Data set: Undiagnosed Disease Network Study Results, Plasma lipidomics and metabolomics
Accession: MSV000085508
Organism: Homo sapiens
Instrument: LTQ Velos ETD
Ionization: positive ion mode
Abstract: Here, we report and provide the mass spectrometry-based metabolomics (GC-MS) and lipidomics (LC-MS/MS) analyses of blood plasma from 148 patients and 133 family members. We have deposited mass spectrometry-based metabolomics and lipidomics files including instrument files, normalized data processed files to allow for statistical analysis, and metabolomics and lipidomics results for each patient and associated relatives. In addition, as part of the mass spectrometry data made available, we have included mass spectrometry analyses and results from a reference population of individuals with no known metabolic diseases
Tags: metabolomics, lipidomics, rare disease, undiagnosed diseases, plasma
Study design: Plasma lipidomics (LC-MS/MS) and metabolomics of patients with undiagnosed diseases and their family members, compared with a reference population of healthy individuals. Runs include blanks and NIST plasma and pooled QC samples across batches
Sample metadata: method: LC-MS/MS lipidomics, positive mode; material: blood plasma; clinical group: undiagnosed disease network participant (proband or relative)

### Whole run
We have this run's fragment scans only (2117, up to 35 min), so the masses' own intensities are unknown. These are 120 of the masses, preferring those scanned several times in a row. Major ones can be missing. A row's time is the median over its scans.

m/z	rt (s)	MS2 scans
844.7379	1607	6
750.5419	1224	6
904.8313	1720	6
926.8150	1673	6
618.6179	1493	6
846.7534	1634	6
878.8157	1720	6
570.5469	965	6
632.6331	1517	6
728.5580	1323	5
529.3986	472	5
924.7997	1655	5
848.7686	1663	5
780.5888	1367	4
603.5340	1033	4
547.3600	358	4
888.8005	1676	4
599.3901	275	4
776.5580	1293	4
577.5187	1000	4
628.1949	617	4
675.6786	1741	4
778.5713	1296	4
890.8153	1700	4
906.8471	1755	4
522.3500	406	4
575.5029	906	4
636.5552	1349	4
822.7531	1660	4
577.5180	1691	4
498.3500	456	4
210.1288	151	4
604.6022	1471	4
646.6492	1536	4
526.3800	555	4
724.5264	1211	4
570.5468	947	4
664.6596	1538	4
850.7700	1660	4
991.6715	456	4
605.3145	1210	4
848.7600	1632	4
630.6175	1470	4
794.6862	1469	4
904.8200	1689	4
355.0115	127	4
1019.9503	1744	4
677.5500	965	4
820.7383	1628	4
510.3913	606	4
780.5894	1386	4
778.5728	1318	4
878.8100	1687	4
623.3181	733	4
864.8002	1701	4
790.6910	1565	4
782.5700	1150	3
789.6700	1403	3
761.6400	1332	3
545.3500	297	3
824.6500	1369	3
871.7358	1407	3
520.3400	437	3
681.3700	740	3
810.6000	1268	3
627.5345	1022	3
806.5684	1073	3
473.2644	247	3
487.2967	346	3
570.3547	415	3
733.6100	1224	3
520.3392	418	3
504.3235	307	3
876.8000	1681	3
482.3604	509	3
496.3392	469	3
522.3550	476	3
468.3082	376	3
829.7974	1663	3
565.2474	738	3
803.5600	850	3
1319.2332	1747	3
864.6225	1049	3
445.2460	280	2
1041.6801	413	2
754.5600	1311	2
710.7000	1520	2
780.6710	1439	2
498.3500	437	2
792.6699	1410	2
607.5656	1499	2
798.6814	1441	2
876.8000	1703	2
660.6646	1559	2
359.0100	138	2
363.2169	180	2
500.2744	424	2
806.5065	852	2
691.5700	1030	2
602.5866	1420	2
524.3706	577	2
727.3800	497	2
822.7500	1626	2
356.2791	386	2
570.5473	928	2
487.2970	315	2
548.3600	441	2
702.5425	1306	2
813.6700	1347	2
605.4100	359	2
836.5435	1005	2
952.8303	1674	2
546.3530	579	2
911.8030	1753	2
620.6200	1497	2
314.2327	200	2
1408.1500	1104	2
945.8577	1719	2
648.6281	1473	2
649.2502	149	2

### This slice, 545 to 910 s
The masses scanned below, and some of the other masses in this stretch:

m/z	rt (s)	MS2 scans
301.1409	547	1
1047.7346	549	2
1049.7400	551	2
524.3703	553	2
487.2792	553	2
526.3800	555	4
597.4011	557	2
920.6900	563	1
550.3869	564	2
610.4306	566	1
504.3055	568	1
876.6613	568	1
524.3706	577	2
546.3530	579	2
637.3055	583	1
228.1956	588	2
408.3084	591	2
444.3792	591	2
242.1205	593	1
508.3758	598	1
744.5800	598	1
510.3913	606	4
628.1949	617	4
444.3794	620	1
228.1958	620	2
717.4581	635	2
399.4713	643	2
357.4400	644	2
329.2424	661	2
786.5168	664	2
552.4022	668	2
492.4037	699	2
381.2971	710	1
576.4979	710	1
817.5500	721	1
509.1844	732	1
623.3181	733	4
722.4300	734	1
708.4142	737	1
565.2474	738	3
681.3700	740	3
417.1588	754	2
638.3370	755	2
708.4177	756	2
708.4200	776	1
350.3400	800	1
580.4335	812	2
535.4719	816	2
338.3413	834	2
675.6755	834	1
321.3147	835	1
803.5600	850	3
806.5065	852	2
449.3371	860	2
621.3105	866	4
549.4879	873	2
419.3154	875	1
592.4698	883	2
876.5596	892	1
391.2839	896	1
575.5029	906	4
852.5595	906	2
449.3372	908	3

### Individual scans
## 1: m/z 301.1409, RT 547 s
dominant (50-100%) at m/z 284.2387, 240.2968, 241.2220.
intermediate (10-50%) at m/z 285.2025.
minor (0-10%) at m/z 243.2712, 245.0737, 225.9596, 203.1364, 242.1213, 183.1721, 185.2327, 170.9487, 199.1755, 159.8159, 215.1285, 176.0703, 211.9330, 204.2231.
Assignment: Ion formula probably C16H22NaO4+. This scan alone may not settle the call. Much of the strong signal is not assigned to this ion.

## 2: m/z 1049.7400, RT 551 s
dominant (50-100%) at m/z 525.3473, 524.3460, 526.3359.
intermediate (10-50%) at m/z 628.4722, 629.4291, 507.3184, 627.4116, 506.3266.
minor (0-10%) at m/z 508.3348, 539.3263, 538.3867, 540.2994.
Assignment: Ion formula C52H109N2O14P2+; adduct and structure open. What was isolated is the M+2 isotope of that ion.

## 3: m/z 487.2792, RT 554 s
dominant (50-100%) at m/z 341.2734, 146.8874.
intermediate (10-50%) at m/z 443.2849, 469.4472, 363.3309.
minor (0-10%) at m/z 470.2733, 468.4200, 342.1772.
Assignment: Ion formula probably C23H45NaO7P+. This scan alone may not settle the call. Much of the strong signal is not assigned to this ion.

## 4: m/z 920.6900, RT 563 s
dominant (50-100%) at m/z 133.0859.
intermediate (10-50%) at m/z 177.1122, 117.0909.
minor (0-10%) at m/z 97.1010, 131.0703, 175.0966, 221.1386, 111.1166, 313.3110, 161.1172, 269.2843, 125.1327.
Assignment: Likely formula C46H94O16 ([M+NH4]+, ion C46H98NO16+).
Peak formulas, by exact mass:
97.1010: C7H13+
111.1166: C8H15+
117.0909: C6H13O2+
131.0703: C6H11O3+
133.0859: C6H13O3+
175.0966: C8H15O4+
177.1122: C8H17O4+
221.1386: C10H21O5+
313.3110: C20H41O2+
Chance of each structure for C46H94O16 [M+NH4]+:
CCCCCCCCCCCCCCCCOCCOCCOCCOCCOCCOCCOCCOCCOCCOCCOCCOCCOCCOCCOCCO, p=45%
none of these, p=55%

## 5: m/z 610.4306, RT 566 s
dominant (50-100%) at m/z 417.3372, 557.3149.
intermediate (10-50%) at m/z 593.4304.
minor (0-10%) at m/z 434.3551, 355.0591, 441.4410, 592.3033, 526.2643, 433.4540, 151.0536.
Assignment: Likely formula C34H56O8 ([M+NH4]+, ion C34H60NO8+). This scan alone may not settle the call.
Peak formulas, by exact mass:
417.3372: C27H45O3+ (loss of C7H15NO5)
593.4304: C34H59NO7+•
Chance of each structure for C34H56O8 [M+NH4]+:
Cc1c(OC2OC(C(=O)O)C(O)C(O)C2O)cc2c(c1C)OC(C)(CCCC(C)CCCC(C)CCCC(C)C)CC2 (in silico), p=16%
Cc1cc(OC2OC(C(=O)O)C(O)C(O)C2O)c(C)c2c1OC(C)(CCCC(C)CCCC(C)CCCC(C)C)CC2 (in silico), p=3%
none of these, p=81%

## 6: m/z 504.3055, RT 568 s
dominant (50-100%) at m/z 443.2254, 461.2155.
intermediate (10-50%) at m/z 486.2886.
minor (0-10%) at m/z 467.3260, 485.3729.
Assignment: Ion formula C23H48NNaO7P+; adduct and structure open. This scan alone may not settle the call. Much of the strong signal is not assigned to this ion.

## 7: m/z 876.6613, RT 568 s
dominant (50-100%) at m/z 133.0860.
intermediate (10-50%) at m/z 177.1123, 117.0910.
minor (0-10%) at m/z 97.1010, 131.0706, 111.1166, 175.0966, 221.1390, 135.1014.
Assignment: Likely formula C44H90O15 ([M+NH4]+, ion C44H94NO15+).
Peak formulas, by exact mass:
97.1010: C7H13+
111.1166: C8H15+
117.0910: C6H13O2+
131.0706: C6H11O3+
133.0860: C6H13O3+
175.0966: C8H15O4+
177.1123: C8H17O4+
Chance of each structure for C44H90O15 [M+NH4]+:
CCCCCCCCCCCCCCCCOCCOCCOCCOCCOCCOCCOCCOCCOCCOCCOCCOCCOCCOCCO, p=48%
none of these, p=52%

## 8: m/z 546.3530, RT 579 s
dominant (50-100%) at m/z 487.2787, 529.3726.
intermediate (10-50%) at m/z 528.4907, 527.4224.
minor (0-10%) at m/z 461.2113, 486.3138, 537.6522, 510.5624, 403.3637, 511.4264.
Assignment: Tentatively the lipid LPC 18:0 or its isomer PC O-18:0 (C26H54NO7P, [M+Na]+).
Peak formulas, by exact mass:
487.2787: C23H45NaO7P+ (loss of C3H9N)

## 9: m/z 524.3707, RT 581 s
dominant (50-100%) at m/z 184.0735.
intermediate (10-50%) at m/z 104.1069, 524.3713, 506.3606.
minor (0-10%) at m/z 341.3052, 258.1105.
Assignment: Elutes with scan 8, and together they fit one molecule, C26H54NO7P, as [M+Na]+ there and [M+H]+ here. [M+H]+ of LPC 18:0, C26H54NO7P (rule-based lipid annotation).
Peak formulas, by exact mass:
104.1069: C5H14NO+
184.0735: C5H15NO4P+
506.3606: C26H53NO6P+ (loss of H2O)
524.3713: precursor

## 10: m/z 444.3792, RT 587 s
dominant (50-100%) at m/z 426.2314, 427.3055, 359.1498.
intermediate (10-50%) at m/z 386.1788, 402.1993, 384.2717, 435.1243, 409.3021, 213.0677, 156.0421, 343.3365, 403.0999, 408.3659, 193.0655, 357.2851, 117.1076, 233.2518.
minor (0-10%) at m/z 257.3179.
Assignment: Ion formula probably C24H50N3O4+. This scan alone may not settle the call. Much of the strong signal is not assigned to this ion.

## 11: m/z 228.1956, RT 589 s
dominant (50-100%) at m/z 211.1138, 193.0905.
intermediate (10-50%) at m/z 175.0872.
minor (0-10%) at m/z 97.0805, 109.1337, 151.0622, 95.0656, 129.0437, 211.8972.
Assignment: Ion formula probably C13H26NO2+. This scan alone may not settle the call. Much of the strong signal is not assigned to this ion.

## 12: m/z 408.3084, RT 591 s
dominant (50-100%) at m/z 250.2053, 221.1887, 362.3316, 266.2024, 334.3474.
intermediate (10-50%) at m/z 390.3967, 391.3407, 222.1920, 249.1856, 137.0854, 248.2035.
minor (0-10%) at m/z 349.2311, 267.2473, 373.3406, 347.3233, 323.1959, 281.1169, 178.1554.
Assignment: Ion formula probably C22H43NNaO4+. This ion alone may not settle the call. Much of the strong signal is not assigned to this ion.

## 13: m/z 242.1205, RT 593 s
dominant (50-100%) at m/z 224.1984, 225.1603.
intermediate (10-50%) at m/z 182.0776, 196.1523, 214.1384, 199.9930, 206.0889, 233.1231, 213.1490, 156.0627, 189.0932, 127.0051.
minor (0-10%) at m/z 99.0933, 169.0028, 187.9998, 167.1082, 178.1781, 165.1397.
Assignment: Ion formula probably C12H20NO2S+. This scan alone may not settle the call. Much of the strong signal is not assigned to this ion.

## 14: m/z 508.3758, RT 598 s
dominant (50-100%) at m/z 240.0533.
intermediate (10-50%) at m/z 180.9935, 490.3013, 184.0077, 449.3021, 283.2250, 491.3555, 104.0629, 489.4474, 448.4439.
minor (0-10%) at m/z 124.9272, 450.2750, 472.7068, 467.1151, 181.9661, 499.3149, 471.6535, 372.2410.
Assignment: Ion formula probably C26H55NO6P+. This scan alone may not settle the call.

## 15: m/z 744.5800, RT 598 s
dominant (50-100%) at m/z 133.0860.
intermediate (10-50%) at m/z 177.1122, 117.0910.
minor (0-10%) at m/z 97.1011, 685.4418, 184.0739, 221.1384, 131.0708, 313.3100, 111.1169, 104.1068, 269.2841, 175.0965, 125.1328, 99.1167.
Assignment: Tentatively CCCCCCCCCCCCCCCCOCCOCCOCCOCCOCCOCCOCCOCCOCCOCCOCCO or a related isomer (C38H78O12, [M+NH4]+). Likely class: Organooxygen compounds.
Peak formulas, by exact mass:
97.1011: C7H13+
111.1169: C8H15+
117.0910: C6H13O2+
131.0708: C6H11O3+
133.0860: C6H13O3+
177.1122: C8H17O4+
221.1384: C10H21O5+
313.3100: C20H41O2+

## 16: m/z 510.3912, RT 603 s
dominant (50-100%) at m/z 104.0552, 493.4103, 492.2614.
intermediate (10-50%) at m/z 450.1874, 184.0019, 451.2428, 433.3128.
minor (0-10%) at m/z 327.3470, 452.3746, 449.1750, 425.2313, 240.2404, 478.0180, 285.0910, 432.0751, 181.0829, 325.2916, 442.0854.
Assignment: Ion formula probably C26H57NO6P+. This scan alone may not settle the call. Much of the strong signal is not assigned to this ion.

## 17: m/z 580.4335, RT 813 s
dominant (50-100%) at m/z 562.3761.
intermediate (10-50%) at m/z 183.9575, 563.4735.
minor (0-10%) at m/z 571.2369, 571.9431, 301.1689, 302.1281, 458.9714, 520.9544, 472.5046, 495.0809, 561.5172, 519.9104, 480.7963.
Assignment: Ion formula probably C30H63NO7P+. Much of the strong signal is not assigned to this ion.

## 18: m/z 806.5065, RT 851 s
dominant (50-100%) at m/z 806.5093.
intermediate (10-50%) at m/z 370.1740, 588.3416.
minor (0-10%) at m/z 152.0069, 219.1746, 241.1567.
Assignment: Tentatively CC(C)Cc1cc(Cn2c(=O)n(Cc3cc(CC(C)C)c(O)c(C(C)(C)C)c3)c(=O)n(Cc3cc(CC(C)C)c(O)c(C(C)(C)C)c3)c2=O)cc(C(C)(C)C)c1O or a related isomer (C48H69N3O6, [M+Na]+).
Peak formulas, by exact mass:
152.0069: C3H3N3NaO3+
219.1746: C15H23O+
241.1567: C15H22NaO+
370.1740: C18H25N3NaO4+
806.5093: precursor

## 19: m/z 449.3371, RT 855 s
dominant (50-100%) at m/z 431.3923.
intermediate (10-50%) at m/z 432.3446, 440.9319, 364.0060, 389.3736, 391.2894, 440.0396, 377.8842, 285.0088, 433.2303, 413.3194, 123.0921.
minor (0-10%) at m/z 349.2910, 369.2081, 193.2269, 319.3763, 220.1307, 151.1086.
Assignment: Ion formula probably C26H45N2O4+. This scan alone may not settle the call. Much of the strong signal is not assigned to this ion.

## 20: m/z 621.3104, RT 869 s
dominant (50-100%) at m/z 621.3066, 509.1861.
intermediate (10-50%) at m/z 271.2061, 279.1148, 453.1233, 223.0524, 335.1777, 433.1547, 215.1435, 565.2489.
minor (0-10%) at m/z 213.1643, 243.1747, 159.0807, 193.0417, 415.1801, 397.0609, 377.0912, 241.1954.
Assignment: Neutral losses: C4H8 to 565.2489. Formula candidates: C33H51O7P2+, score 0.15.

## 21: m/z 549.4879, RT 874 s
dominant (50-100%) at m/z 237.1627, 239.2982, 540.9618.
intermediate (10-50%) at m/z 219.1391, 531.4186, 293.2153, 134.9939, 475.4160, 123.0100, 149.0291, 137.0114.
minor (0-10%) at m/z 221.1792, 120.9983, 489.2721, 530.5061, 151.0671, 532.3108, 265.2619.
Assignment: Ion formula C35H65O4+; adduct and structure open. This scan alone may not settle the call. Much of the strong signal is not assigned to this ion.

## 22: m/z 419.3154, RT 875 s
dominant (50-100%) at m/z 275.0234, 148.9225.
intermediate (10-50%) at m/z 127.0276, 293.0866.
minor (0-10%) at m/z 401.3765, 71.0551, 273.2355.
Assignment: Ion formula C26H43O4+; adduct and structure open. This scan alone may not settle the call. Much of the strong signal is not assigned to this ion.

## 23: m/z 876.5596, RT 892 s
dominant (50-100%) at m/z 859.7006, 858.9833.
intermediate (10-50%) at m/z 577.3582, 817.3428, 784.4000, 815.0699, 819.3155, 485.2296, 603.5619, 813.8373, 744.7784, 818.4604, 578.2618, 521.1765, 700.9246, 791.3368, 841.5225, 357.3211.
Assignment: Ion formula probably C45H83NO13P+. This scan alone may not settle the call. Much of the strong signal is not assigned to this ion.

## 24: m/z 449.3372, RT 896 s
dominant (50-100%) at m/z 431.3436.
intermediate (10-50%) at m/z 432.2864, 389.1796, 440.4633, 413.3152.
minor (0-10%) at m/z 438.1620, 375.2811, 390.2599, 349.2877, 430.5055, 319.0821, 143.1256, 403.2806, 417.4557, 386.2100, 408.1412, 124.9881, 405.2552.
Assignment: Ion formula C26H45N2O4+; adduct and structure open. This scan alone may not settle the call. Much of the strong signal is not assigned to this ion.

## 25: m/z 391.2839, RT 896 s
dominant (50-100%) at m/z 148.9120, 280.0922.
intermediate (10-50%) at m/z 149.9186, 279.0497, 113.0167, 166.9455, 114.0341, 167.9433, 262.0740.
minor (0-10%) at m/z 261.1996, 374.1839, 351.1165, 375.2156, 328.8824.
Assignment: Ion formula probably C24H39O4+. This scan alone may not settle the call. Much of the strong signal is not assigned to this ion.

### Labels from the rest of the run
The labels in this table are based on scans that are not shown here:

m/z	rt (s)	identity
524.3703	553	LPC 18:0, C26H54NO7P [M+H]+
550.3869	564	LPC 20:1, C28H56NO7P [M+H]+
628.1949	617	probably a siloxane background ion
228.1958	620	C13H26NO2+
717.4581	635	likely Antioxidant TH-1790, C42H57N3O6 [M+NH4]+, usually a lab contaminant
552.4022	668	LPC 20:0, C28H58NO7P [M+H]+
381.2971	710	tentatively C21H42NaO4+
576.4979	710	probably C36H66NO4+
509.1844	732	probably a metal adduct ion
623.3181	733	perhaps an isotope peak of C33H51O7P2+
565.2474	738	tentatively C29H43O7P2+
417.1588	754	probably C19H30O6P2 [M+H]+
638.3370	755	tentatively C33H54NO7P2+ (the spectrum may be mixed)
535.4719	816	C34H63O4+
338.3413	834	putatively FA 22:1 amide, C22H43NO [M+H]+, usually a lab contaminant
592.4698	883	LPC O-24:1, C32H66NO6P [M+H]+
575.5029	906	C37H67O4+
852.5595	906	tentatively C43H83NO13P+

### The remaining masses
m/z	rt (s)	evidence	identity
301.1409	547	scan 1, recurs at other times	tentatively C16H22NaO4+ (the spectrum may be mixed) (perhaps background, or a peak's tail)
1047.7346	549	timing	probably [2M+H]+ of the molecule that gives 524.3703 (LPC 18:0)
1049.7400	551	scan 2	perhaps an isotope peak of C52H109N2O14P2+
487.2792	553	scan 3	tentatively C23H45NaO7P+ (the spectrum may be mixed)
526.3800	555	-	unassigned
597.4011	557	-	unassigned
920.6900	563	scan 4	probably C46H94O16 [M+NH4]+
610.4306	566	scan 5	probably C34H56O8 [M+NH4]+
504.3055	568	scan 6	probably C23H48NNaO7P+ (the spectrum may be mixed)
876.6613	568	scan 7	probably C44H90O15 [M+NH4]+
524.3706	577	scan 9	LPC 18:0, C26H54NO7P [M+H]+
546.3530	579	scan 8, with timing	probably [M+Na]+ of the molecule that gives 524.3706 (LPC 18:0)
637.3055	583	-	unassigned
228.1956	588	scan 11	tentatively C13H26NO2+ (the spectrum may be mixed)
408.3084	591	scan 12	tentatively C22H43NNaO4+ (the spectrum may be mixed)
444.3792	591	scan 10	tentatively C24H50N3O4+ (the spectrum may be mixed)
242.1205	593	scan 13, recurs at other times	tentatively C12H20NO2S+ (the spectrum may be mixed) (perhaps background, or a peak's tail)
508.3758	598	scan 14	tentatively C26H55NO6P+
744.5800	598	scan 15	tentatively CCCCCCCCCCCCCCCCOCCOCCOCCOCCOCCOCCOCCOCCOCCOCCOCCO or an isomer, C38H78O12 [M+NH4]+, usually a lab contaminant
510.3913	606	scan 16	tentatively C26H57NO6P+ (the spectrum may be mixed)
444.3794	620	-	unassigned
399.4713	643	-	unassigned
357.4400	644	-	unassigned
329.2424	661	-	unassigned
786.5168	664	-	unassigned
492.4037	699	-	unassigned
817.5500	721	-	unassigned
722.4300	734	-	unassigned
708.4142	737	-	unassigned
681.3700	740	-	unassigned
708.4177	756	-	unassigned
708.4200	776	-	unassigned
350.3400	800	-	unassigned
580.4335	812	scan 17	tentatively C30H63NO7P+ (the spectrum may be mixed)
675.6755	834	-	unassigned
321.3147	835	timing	probably [M+H-NH3]+ of the molecule that gives 338.3413 (putatively FA 22:1 amide), usually a lab contaminant
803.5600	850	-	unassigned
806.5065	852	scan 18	tentatively CC(C)Cc1cc(Cn2c(=O)n(Cc3cc(CC(C)C)c(O)c(C(C)(C)C)c3)c(=O)n(Cc3cc(CC(C)C)c(O)c(C(C)(C)C)c3)c2=O)cc(C(C)(C)C)c1O or an isomer, C48H69N3O6 [M+Na]+, usually a lab contaminant
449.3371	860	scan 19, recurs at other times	tentatively C26H45N2O4+ (the spectrum may be mixed) (perhaps background, or a peak's tail)
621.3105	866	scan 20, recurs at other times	unassigned (perhaps background, or a peak's tail)
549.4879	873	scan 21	probably C35H65O4+ (the spectrum may be mixed)
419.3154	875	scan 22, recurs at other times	probably C26H43O4+ (the spectrum may be mixed) (perhaps background, or a peak's tail)
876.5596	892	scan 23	tentatively C45H83NO13P+ (the spectrum may be mixed)
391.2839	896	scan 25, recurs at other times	tentatively C24H39O4+ (the spectrum may be mixed) (perhaps background, or a peak's tail)
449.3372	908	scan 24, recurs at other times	probably C26H45N2O4+ (the spectrum may be mixed) (perhaps background, or a peak's tail)

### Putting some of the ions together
- At 553 s, 2 masses probably come from one molecule, LPC 18:0 (C26H54NO7P): 524.3703 [M+H]+ and 1047.7346 [2M+H]+.
- At 577 s, 2 masses probably come from one molecule, LPC 18:0 (C26H54NO7P): 524.3706 [M+H]+ and 546.3530 [M+Na]+.
- At 834 s, 2 masses probably come from one molecule, putatively FA 22:1 amide (C22H43NO), usually a lab contaminant: 338.3413 [M+H]+ and 321.3147 [M+H-NH3]+.